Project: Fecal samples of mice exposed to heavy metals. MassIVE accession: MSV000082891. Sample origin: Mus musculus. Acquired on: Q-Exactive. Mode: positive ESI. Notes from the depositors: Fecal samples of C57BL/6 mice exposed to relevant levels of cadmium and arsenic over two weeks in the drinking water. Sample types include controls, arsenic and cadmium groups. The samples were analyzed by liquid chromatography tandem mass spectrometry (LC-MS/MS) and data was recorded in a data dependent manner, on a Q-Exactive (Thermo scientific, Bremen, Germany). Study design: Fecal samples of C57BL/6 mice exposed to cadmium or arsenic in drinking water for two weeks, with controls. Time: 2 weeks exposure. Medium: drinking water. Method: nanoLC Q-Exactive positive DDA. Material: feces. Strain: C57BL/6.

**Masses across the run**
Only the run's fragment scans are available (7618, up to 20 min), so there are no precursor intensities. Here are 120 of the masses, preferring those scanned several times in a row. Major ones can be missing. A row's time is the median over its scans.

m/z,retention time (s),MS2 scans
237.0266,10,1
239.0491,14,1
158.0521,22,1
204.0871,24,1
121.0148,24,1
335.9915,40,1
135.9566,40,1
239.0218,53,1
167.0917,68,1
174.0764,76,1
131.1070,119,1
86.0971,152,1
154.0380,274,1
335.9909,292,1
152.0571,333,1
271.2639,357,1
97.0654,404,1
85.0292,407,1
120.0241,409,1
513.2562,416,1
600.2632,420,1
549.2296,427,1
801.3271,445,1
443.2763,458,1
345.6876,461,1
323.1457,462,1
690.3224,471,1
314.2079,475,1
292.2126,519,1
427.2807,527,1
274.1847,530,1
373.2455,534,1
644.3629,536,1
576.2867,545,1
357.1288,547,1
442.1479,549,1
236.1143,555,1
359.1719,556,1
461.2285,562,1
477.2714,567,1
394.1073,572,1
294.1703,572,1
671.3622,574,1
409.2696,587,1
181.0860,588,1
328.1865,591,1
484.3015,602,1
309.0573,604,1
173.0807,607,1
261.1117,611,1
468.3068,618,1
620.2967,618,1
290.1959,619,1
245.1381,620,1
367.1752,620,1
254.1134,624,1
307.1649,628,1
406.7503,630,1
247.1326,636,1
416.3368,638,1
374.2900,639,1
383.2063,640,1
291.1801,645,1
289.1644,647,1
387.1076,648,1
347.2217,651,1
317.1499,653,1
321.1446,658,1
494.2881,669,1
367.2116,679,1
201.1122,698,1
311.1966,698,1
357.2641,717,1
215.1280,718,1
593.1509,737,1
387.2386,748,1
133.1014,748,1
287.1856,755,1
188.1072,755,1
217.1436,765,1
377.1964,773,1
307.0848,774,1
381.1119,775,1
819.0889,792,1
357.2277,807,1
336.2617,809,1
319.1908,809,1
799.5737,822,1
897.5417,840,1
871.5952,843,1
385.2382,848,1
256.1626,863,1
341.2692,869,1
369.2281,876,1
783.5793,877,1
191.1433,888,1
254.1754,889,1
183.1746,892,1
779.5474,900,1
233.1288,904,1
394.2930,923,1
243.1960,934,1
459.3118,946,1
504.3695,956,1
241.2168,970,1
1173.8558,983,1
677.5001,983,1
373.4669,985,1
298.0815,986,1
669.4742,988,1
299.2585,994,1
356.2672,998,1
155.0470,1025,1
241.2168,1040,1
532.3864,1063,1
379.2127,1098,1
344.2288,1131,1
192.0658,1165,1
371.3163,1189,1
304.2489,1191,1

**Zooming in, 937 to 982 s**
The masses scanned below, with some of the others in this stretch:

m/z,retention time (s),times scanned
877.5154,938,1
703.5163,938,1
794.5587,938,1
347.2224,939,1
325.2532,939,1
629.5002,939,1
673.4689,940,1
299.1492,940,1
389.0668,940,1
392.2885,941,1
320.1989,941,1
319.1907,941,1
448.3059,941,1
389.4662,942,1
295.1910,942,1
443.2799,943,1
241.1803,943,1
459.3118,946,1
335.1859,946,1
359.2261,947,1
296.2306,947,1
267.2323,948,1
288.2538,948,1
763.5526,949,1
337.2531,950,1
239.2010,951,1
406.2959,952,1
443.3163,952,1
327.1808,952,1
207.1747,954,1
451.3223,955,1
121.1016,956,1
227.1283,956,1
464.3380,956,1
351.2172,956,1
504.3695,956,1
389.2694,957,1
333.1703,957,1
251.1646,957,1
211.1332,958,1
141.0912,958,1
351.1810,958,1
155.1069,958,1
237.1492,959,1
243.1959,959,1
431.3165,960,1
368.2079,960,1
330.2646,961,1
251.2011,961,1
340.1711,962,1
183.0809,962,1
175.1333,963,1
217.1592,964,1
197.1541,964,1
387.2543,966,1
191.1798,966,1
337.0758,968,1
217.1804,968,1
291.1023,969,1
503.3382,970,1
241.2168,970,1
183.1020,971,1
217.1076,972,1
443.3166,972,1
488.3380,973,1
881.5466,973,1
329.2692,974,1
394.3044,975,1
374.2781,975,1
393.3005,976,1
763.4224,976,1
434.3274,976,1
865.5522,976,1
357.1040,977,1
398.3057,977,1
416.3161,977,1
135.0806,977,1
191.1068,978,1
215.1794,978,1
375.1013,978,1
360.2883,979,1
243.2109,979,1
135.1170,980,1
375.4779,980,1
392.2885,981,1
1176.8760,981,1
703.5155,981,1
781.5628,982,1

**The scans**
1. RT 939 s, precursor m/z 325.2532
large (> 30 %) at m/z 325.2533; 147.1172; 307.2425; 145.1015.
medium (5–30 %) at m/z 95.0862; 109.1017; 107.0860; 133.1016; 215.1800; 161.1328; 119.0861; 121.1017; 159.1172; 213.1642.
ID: The ion is C23H33O+.
Peaks:
  95.0862 C7H11+
  107.0860 C8H11+
  109.1017 C8H13+
  119.0861 C9H11+
  121.1017 C9H13+
  133.1016 C10H13+
  145.1015 C11H13+
  147.1172 C11H15+
  159.1172 C12H15+
  161.1328 C12H17+
  213.1642 C16H21+
  215.1800 C16H23+
  307.2425 C23H31+
  325.2533 precursor

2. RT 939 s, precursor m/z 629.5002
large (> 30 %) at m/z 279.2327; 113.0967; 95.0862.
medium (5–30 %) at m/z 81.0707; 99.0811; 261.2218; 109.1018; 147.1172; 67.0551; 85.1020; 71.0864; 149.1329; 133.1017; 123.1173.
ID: The ion is C36H69O8+.
Peaks:
  67.0551 C5H7+
  71.0864 C5H11+
  81.0707 C6H9+
  85.1020 C6H13+
  95.0862 C7H11+
  99.0811 C6H11O+
  109.1018 C8H13+
  113.0967 C7H13O+
  123.1173 C9H15+
  133.1017 C10H13+
  147.1172 C11H15+
  149.1329 C11H17+
  261.2218 C18H29O+
  279.2327 C18H31O2+

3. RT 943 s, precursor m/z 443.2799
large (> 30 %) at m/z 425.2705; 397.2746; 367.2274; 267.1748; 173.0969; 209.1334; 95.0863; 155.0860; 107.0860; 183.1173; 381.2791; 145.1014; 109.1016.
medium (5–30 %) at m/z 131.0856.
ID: The ion is C27H39O5+.
Peaks:
  95.0863 C7H11+
  107.0860 C8H11+
  109.1016 C8H13+
  131.0856 C10H11+
  145.1014 C11H13+
  155.0860 C12H11+
  173.0969 C12H13O+
  183.1173 C14H15+
  209.1334 C16H17+
  267.1748 C19H23O+
  367.2274 C24H31O3+
  381.2791 C26H37O2+
  397.2746 C26H37O3+
  425.2705 C27H37O4+

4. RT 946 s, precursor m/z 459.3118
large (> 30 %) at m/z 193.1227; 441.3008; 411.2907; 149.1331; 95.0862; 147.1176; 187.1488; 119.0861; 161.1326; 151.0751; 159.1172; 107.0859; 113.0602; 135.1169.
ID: The ion is C28H43O5+.
Peaks:
  95.0862 C7H11+
  107.0859 C8H11+
  113.0602 C6H9O2+
  119.0861 C9H11+
  135.1169 C10H15+
  147.1176 C11H15+
  149.1331 C11H17+
  151.0751 C9H11O2+
  159.1172 C12H15+
  161.1326 C12H17+
  187.1488 C14H19+
  193.1227 C12H17O2+
  411.2907 C27H39O3+
  441.3008 C28H41O4+

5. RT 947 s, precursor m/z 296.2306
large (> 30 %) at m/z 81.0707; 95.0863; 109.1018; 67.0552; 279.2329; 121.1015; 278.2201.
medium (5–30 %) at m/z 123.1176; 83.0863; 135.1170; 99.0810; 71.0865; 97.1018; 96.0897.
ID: The ion is C18H31O3+. The selected precursor is its M+1 isotope peak.

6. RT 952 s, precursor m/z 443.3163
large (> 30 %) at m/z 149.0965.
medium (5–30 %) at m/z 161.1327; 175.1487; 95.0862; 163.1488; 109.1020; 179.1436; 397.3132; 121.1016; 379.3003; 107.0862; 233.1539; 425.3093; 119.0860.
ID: C28H43O4+; most likely C28H42O4 as [M+H]+. No structure assigned.
Peaks:
  95.0862 C7H11+
  107.0862 C8H11+
  109.1020 C8H13+
  119.0860 C9H11+
  121.1016 C9H13+
  149.0965 C10H13O+
  161.1327 C12H17+
  163.1488 C12H19+
  175.1487 C13H19+
  179.1436 C12H19O+
  233.1539 C15H21O2+
  379.3003 C27H39O+
  397.3132 C27H41O2+

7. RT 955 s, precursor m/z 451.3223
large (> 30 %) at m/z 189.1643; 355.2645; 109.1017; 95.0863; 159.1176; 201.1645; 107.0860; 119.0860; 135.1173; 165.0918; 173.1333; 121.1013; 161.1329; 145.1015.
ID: The ion is C30H43O3+. Likely class: Prenol lipids.
Peaks:
  95.0863 C7H11+
  107.0860 C8H11+
  109.1017 C8H13+
  119.0860 C9H11+
  121.1013 C9H13+
  135.1173 C10H15+
  145.1015 C11H13+
  159.1176 C12H15+
  161.1329 C12H17+
  165.0918 C10H13O2+
  173.1333 C13H17+
  189.1643 C14H21+
  201.1645 C15H21+
  355.2645 C24H35O2+

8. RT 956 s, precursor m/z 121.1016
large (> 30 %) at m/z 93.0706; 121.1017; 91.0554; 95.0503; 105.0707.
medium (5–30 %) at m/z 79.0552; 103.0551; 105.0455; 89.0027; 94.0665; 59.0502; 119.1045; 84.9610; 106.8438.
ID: The ion is C9H13+.
Possible structures for C9H14O [M+H-H2O]+ (probability):
  0.06 2-methylocta-3,5,7-trien-2-ol, C=CC=CC=CC(C)(C)O
  0.06 nona-3,5,7-trien-2-ol, CC=CC=CC=CC(C)O
  0.04 2,6-dimethylhept-5-en-3-yn-2-ol, CC(C)=CC#CC(C)(C)O
  0.84 none of these
Peaks:
  79.0552 C6H7+
  91.0554 C7H7+
  93.0706 C7H9+
  105.0707 C8H9+
  121.1017 precursor

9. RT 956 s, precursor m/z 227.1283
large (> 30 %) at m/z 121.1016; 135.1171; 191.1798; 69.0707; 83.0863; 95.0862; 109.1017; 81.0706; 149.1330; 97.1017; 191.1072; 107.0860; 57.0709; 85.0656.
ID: C12H19O4+; most likely C12H18O4 as [M+H]+. No structure assigned.
Peaks:
  57.0709 C4H9+
  69.0707 C5H9+
  81.0706 C6H9+
  83.0863 C6H11+
  85.0656 C5H9O+
  95.0862 C7H11+
  97.1017 C7H13+
  107.0860 C8H11+
  109.1017 C8H13+
  121.1016 C9H13+
  135.1171 C10H15+
  149.1330 C11H17+
  191.1072 C12H15O2+

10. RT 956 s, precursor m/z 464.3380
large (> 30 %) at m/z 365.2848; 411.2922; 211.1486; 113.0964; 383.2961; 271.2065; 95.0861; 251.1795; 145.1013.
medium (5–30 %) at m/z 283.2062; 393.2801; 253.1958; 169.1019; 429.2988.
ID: C27H46NO5+; most likely C27H42O5 as [M+NH4]+. No structure assigned. Likely class: Steroids and steroid derivatives.
Peaks:
  95.0861 C7H11+
  113.0964 C7H13O+
  145.1013 C11H13+
  169.1019 C13H13+
  211.1486 C16H19+
  251.1795 C19H23+
  253.1958 C19H25+
  271.2065 C19H27O+
  365.2848 C26H37O+
  383.2961 C26H39O2+
  393.2801 C27H37O2+
  411.2922 C27H39O3+

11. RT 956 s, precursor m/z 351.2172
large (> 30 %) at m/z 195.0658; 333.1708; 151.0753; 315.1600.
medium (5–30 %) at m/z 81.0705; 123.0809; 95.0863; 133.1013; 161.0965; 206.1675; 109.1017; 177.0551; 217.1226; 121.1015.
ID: C20H31O5+; most likely C20H30O5 as [M+H]+. No structure assigned.
Peaks:
  81.0705 C6H9+
  95.0863 C7H11+
  109.1017 C8H13+
  121.1015 C9H13+
  123.0809 C8H11O+
  133.1013 C10H13+
  151.0753 C9H11O2+
  161.0965 C11H13O+
  177.0551 C10H9O3+
  195.0658 C10H11O4+
  206.1675 C14H22O+•
  217.1226 C14H17O2+

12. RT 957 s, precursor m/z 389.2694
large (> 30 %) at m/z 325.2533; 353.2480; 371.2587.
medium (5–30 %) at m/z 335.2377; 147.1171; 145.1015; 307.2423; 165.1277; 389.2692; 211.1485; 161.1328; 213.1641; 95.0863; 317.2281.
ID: The ion is C24H37O4+. Likely class: Steroids and steroid derivatives.
Peaks:
  95.0863 C7H11+
  145.1015 C11H13+
  147.1171 C11H15+
  161.1328 C12H17+
  165.1277 C11H17O+
  211.1485 C16H19+
  213.1641 C16H21+
  307.2423 C23H31+
  317.2281 C24H29+
  325.2533 C23H33O+
  335.2377 C24H31O+
  353.2480 C24H33O2+
  371.2587 C24H35O3+
  389.2692 precursor

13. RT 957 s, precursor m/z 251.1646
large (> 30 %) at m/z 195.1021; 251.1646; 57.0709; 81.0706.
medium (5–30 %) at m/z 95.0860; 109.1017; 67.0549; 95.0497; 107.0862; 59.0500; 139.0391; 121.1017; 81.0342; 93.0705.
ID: The ion is C15H23O3+.
Peaks:
  57.0709 C4H9+
  59.0500 C3H7O+
  67.0549 C5H7+
  81.0342 C5H5O+
  81.0706 C6H9+
  93.0705 C7H9+
  95.0497 C6H7O+
  95.0860 C7H11+
  107.0862 C8H11+
  109.1017 C8H13+
  121.1017 C9H13+
  139.0391 C7H7O3+
  195.1021 C11H15O3+
  251.1646 precursor

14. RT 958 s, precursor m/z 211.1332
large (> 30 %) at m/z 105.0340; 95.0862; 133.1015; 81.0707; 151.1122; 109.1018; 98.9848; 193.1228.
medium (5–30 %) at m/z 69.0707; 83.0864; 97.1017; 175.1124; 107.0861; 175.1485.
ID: The ion is C12H19O3+.
Peaks:
  69.0707 C5H9+
  81.0707 C6H9+
  83.0864 C6H11+
  95.0862 C7H11+
  97.1017 C7H13+
  105.0340 C7H5O+
  107.0861 C8H11+
  109.1018 C8H13+
  133.1015 C10H13+
  151.1122 C10H15O+
  175.1124 C12H15O+
  193.1228 C12H17O2+

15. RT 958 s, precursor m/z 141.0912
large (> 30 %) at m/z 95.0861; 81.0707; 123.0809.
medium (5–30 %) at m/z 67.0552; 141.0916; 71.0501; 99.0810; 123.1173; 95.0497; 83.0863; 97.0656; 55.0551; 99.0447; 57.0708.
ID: C8H13O2+; most likely C8H12O2 as [M+H]+. No structure assigned.
Peaks:
  55.0551 C4H7+
  57.0708 C4H9+
  67.0552 C5H7+
  71.0501 C4H7O+
  81.0707 C6H9+
  83.0863 C6H11+
  95.0497 C6H7O+
  95.0861 C7H11+
  97.0656 C6H9O+
  99.0447 C5H7O2+
  99.0810 C6H11O+
  123.0809 C8H11O+
  141.0916 precursor

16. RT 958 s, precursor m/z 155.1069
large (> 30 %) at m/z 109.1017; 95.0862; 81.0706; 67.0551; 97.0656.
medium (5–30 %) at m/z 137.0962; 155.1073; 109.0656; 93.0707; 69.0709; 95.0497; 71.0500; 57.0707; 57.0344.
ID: The ion is C9H15O2+.
Peaks:
  57.0344 C3H5O+
  57.0707 C4H9+
  67.0551 C5H7+
  69.0709 C5H9+
  71.0500 C4H7O+
  81.0706 C6H9+
  93.0707 C7H9+
  95.0497 C6H7O+
  95.0862 C7H11+
  97.0656 C6H9O+
  109.0656 C7H9O+
  109.1017 C8H13+
  137.0962 C9H13O+
  155.1073 precursor

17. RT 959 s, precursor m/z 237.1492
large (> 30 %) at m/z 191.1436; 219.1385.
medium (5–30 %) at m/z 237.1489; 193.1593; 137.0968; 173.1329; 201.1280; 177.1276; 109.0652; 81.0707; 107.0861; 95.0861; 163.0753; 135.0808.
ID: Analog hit: a known compound | CC(C(=O)O)=C1CCC2(C)CCC(O)C(C)C2C1=O | [M+H]+ | delta -30.0106 | -CH2O. Likely C14H20O3, observed as [M+H]+. The formula is firmer than the structure.
Peaks:
  81.0707 C6H9+
  95.0861 C7H11+
  107.0861 C8H11+
  109.0652 C7H9O+
  137.0968 C9H13O+
  173.1329 C13H17+
  177.1276 C12H17O+
  191.1436 C13H19O+
  193.1593 C13H21O+
  201.1280 C14H17O+
  219.1385 C14H19O2+
  237.1489 precursor

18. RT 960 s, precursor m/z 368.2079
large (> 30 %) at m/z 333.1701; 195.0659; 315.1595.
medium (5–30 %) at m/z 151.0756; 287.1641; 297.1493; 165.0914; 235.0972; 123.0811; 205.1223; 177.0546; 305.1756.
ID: C19H30NO6+; most likely C19H26O6 as [M+NH4]+. No structure assigned.
Peaks:
  123.0811 C8H11O+
  151.0756 C9H11O2+
  165.0914 C10H13O2+
  177.0546 C10H9O3+
  195.0659 C10H11O4+
  205.1223 C13H17O2+
  235.0972 C13H15O4+
  297.1493 C19H21O3+
  305.1756 C18H25O4+
  315.1595 C19H23O4+
  333.1701 C19H25O5+

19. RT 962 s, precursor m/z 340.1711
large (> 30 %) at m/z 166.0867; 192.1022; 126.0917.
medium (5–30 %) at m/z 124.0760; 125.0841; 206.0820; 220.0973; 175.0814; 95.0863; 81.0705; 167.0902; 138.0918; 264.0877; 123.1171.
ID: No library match. Formula: undetermined. Small ions: 123.1171 C9H15+, 95.0863 C7H11+, 81.0705 C6H9+.

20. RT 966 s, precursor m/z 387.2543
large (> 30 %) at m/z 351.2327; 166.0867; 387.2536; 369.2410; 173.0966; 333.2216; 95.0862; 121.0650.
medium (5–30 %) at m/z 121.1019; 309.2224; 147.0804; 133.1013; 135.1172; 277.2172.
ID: The ion is C24H35O4+. Likely class: Steroids and steroid derivatives. This scan alone may not settle the call.
Peaks:
  95.0862 C7H11+
  121.0650 C8H9O+
  121.1019 C9H13+
  133.1013 C10H13+
  135.1172 C10H15+
  147.0804 C10H11O+
  173.0966 C12H13O+
  277.2172 C18H29O2+
  309.2224 C22H29O+
  333.2216 C24H29O+
  351.2327 C24H31O2+
  387.2536 precursor

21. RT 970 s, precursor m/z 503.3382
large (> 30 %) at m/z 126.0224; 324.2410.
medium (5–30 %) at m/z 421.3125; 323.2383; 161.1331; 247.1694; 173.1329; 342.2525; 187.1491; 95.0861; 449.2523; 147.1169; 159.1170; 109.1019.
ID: The ion is C30H47O6+.
Peaks:
  95.0861 C7H11+
  109.1019 C8H13+
  147.1169 C11H15+
  159.1170 C12H15+
  161.1331 C12H17+
  173.1329 C13H17+
  187.1491 C14H19+
  247.1694 C16H23O2+
  323.2383 C23H31O+
  421.3125 C29H41O2+

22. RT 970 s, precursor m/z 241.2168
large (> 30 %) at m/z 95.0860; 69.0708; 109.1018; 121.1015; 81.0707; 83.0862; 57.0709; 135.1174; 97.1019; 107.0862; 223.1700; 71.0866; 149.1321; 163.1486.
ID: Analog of FA 18:1; mass difference -42.0470, -C3H6. Likely C15H28O2, observed as [M+H]+. Suggests C3H6 fewer (shorter chain). The link is tentative.
Peaks:
  57.0709 C4H9+
  69.0708 C5H9+
  71.0866 C5H11+
  81.0707 C6H9+
  83.0862 C6H11+
  95.0860 C7H11+
  97.1019 C7H13+
  107.0862 C8H11+
  109.1018 C8H13+
  121.1015 C9H13+
  163.1486 C12H19+

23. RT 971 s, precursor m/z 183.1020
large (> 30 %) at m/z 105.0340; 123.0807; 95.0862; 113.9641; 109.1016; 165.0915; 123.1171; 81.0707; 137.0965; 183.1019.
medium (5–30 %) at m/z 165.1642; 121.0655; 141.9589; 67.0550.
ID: C10H15O3+; most likely C10H14O3 as [M+H]+. No structure assigned.
Peaks:
  67.0550 C5H7+
  81.0707 C6H9+
  95.0862 C7H11+
  105.0340 C7H5O+
  109.1016 C8H13+
  121.0655 C8H9O+
  123.0807 C8H11O+
  137.0965 C9H13O+
  165.0915 C10H13O2+
  183.1019 precursor

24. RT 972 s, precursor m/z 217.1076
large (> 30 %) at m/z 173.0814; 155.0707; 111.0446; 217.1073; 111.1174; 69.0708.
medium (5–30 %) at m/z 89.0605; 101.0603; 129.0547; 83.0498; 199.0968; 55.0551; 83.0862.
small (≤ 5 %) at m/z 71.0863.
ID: Ion formula probably C10H17O5+.
Peaks:
  55.0551 C4H7+
  69.0708 C5H9+
  71.0863 C5H11+
  83.0498 C5H7O+
  83.0862 C6H11+
  89.0605 C4H9O2+
  101.0603 C5H9O2+
  111.0446 C6H7O2+
  111.1174 C8H15+
  129.0547 C6H9O3+
  155.0707 C8H11O3+
  173.0814 C8H13O4+
  199.0968 C10H15O4+
  217.1073 precursor

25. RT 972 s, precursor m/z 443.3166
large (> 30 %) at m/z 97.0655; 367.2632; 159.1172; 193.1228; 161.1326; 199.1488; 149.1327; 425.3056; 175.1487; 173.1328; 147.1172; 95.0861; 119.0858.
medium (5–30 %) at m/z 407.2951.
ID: The ion is C28H43O4+.
Peaks:
  95.0861 C7H11+
  97.0655 C6H9O+
  119.0858 C9H11+
  147.1172 C11H15+
  149.1327 C11H17+
  159.1172 C12H15+
  161.1326 C12H17+
  173.1328 C13H17+
  175.1487 C13H19+
  193.1228 C12H17O2+
  199.1488 C15H19+
  367.2632 C25H35O2+
  407.2951 C28H39O2+
  425.3056 C28H41O3+

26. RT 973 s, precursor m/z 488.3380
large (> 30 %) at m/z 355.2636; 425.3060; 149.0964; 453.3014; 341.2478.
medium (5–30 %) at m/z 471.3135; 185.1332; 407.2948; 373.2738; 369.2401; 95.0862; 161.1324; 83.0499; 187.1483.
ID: The ion is C29H46NO5+.
Peaks:
  83.0499 C5H7O+
  95.0862 C7H11+
  149.0964 C10H13O+
  161.1324 C12H17+
  185.1332 C14H17+
  187.1483 C14H19+
  341.2478 C23H33O2+
  355.2636 C24H35O2+
  373.2738 C24H37O3+
  407.2948 C28H39O2+
  425.3060 C28H41O3+
  453.3014 C29H41O4+
  471.3135 C29H43O5+

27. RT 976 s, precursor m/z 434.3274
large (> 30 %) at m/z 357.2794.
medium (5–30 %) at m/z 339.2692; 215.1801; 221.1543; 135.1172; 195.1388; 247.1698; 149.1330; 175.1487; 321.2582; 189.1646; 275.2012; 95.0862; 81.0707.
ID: Ion formula probably C26H44NO4+.
Peaks:
  81.0707 C6H9+
  95.0862 C7H11+
  135.1172 C10H15+
  149.1330 C11H17+
  175.1487 C13H19+
  189.1646 C14H21+
  195.1388 C12H19O2+
  215.1801 C16H23+
  221.1543 C14H21O2+
  247.1698 C16H23O2+
  275.2012 C18H27O2+
  321.2582 C24H33+
  339.2692 C24H35O+
  357.2794 C24H37O2+

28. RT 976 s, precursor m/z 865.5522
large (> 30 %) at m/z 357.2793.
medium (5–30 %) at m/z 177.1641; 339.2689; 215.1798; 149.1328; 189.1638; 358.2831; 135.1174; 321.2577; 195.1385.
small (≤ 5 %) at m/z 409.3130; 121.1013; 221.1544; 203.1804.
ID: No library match. Formula: undetermined. Small ions: 149.1328 C11H17+, 135.1174 C10H15+.

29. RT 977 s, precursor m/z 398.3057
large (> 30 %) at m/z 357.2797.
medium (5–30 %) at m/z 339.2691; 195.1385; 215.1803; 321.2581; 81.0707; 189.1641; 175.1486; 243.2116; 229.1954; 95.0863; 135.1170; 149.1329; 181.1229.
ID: Ion formula probably C26H40NO2+.
Peaks:
  81.0707 C6H9+
  95.0863 C7H11+
  135.1170 C10H15+
  149.1329 C11H17+
  175.1486 C13H19+
  181.1229 C11H17O2+
  189.1641 C14H21+
  195.1385 C12H19O2+
  215.1803 C16H23+
  229.1954 C17H25+
  243.2116 C18H27+
  321.2581 C24H33+
  339.2691 C24H35O+
  357.2797 C24H37O2+

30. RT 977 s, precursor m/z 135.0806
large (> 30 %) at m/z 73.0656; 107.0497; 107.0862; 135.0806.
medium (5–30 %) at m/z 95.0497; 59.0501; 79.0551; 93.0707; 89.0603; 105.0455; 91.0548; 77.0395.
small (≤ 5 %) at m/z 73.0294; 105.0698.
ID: The ion is C9H11O+.
Peaks:
  59.0501 C3H7O+
  77.0395 C6H5+
  79.0551 C6H7+
  91.0548 C7H7+
  93.0707 C7H9+
  95.0497 C6H7O+
  105.0698 C8H9+
  107.0497 C7H7O+
  107.0862 C8H11+
  135.0806 precursor

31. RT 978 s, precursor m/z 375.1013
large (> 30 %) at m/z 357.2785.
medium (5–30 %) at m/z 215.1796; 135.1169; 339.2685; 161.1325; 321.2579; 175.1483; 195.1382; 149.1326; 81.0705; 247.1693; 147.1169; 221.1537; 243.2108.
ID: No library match. Formula: undetermined. Small ions: 161.1325 C12H17+, 149.1326 C11H17+, 147.1169 C11H15+, 135.1169 C10H15+, 81.0705 C6H9+.

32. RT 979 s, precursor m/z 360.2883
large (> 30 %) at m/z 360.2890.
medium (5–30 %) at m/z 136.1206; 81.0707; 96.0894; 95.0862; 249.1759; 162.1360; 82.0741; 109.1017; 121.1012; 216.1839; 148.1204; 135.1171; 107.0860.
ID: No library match. Formula: undetermined. Small ions: 135.1171 C10H15+, 121.1012 C9H13+, 109.1017 C8H13+, 107.0860 C8H11+, 95.0862 C7H11+, 81.0707 C6H9+.

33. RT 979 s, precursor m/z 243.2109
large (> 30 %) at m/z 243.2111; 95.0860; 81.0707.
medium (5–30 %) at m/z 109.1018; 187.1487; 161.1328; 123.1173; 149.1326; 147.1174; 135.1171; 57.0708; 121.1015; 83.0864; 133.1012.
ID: The ion is C18H27+.
Peaks:
  57.0708 C4H9+
  81.0707 C6H9+
  83.0864 C6H11+
  95.0860 C7H11+
  109.1018 C8H13+
  121.1015 C9H13+
  123.1173 C9H15+
  133.1012 C10H13+
  135.1171 C10H15+
  147.1174 C11H15+
  149.1326 C11H17+
  161.1328 C12H17+
  187.1487 C14H19+
  243.2111 precursor

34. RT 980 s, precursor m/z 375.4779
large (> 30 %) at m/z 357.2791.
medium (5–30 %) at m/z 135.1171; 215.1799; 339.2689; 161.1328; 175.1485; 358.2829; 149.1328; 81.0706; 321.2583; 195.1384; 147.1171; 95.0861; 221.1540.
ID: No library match. Formula: undetermined. Small ions: 161.1328 C12H17+, 149.1328 C11H17+, 147.1171 C11H15+, 135.1171 C10H15+, 95.0861 C7H11+, 81.0706 C6H9+.

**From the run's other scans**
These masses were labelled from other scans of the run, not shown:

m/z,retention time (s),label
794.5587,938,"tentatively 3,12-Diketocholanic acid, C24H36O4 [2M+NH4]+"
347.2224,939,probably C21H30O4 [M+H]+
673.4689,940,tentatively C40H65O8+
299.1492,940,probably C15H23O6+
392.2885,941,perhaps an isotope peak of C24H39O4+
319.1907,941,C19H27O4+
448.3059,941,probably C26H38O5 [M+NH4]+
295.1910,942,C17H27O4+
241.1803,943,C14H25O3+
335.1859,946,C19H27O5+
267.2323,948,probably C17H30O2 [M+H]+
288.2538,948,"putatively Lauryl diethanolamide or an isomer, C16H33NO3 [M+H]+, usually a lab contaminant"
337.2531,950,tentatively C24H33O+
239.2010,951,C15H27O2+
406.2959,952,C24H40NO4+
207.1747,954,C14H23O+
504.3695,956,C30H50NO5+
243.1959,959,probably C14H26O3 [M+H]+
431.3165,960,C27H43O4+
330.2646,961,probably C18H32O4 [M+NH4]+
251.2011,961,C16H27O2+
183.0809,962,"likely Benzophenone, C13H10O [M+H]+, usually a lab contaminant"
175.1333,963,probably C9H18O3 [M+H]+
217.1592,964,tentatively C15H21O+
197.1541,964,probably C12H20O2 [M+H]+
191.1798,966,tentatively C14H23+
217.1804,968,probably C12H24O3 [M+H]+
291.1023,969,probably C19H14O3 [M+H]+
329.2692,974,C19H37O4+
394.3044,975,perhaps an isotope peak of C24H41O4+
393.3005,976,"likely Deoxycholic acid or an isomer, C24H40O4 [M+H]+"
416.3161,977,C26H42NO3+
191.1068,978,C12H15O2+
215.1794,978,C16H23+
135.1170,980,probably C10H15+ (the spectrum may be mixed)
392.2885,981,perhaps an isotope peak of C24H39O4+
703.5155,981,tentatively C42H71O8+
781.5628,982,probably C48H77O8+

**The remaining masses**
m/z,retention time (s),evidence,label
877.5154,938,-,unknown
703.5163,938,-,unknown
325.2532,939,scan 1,C23H33O+
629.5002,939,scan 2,C36H69O8+
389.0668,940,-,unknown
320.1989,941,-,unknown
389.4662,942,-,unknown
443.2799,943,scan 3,C27H39O5+
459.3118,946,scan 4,C28H43O5+
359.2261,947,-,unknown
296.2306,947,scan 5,perhaps an isotope peak of C18H31O3+
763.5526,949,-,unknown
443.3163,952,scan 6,probably C28H42O4 [M+H]+
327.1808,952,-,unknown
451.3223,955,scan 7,C30H43O3+
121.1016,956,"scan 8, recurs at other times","C9H13+ (perhaps background, or a peak's tail)"
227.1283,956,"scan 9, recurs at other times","probably C12H18O4 [M+H]+ (perhaps background, or a peak's tail)"
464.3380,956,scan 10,probably C27H42O5 [M+NH4]+
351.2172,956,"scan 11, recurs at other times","probably C20H30O5 [M+H]+ (perhaps background, or a peak's tail)"
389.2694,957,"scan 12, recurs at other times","C24H37O4+ (perhaps background, or a peak's tail)"
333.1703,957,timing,probably [M+H-H2O]+ of the molecule that gives 368.2079 (C19H26O6)
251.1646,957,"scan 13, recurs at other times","C15H23O3+ (perhaps background, or a peak's tail)"
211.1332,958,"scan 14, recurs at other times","C12H19O3+ (perhaps background, or a peak's tail)"
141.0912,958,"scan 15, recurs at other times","probably C8H12O2 [M+H]+ (perhaps background, or a peak's tail)"
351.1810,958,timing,probably [M+H]+ of the molecule that gives 368.2079 (C19H26O6)
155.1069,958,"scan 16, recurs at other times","C9H15O2+ (perhaps background, or a peak's tail)"
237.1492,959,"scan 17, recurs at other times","probably C14H20O3 [M+H]+ (perhaps background, or a peak's tail)"
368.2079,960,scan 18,probably C19H26O6 [M+NH4]+
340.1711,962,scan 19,unknown
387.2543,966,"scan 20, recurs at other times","probably C24H35O4+ (perhaps background, or a peak's tail)"
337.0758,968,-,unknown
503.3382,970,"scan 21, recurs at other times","C30H47O6+ (perhaps background, or a peak's tail)"
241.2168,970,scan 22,probably C15H28O2 [M+H]+
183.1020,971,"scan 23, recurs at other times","probably C10H14O3 [M+H]+ (perhaps background, or a peak's tail)"
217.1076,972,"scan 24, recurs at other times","tentatively C10H17O5+ (perhaps background, or a peak's tail)"
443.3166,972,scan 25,C28H43O4+
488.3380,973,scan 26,C29H46NO5+
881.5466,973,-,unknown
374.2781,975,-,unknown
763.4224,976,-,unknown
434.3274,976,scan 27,tentatively C26H44NO4+
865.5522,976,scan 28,unknown
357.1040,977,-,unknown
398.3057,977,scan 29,tentatively C26H40NO2+
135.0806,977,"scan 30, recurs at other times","C9H11O+ (perhaps background, or a peak's tail)"
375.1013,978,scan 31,unknown
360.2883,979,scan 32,unknown
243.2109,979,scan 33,C18H27+
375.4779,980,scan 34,unknown
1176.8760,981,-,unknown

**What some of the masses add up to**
- At 960 s, 3 masses probably come from one molecule, C19H26O6: 368.2079 [M+NH4]+, 351.1810 [M+H]+ and 333.1703 [M+H-H2O]+.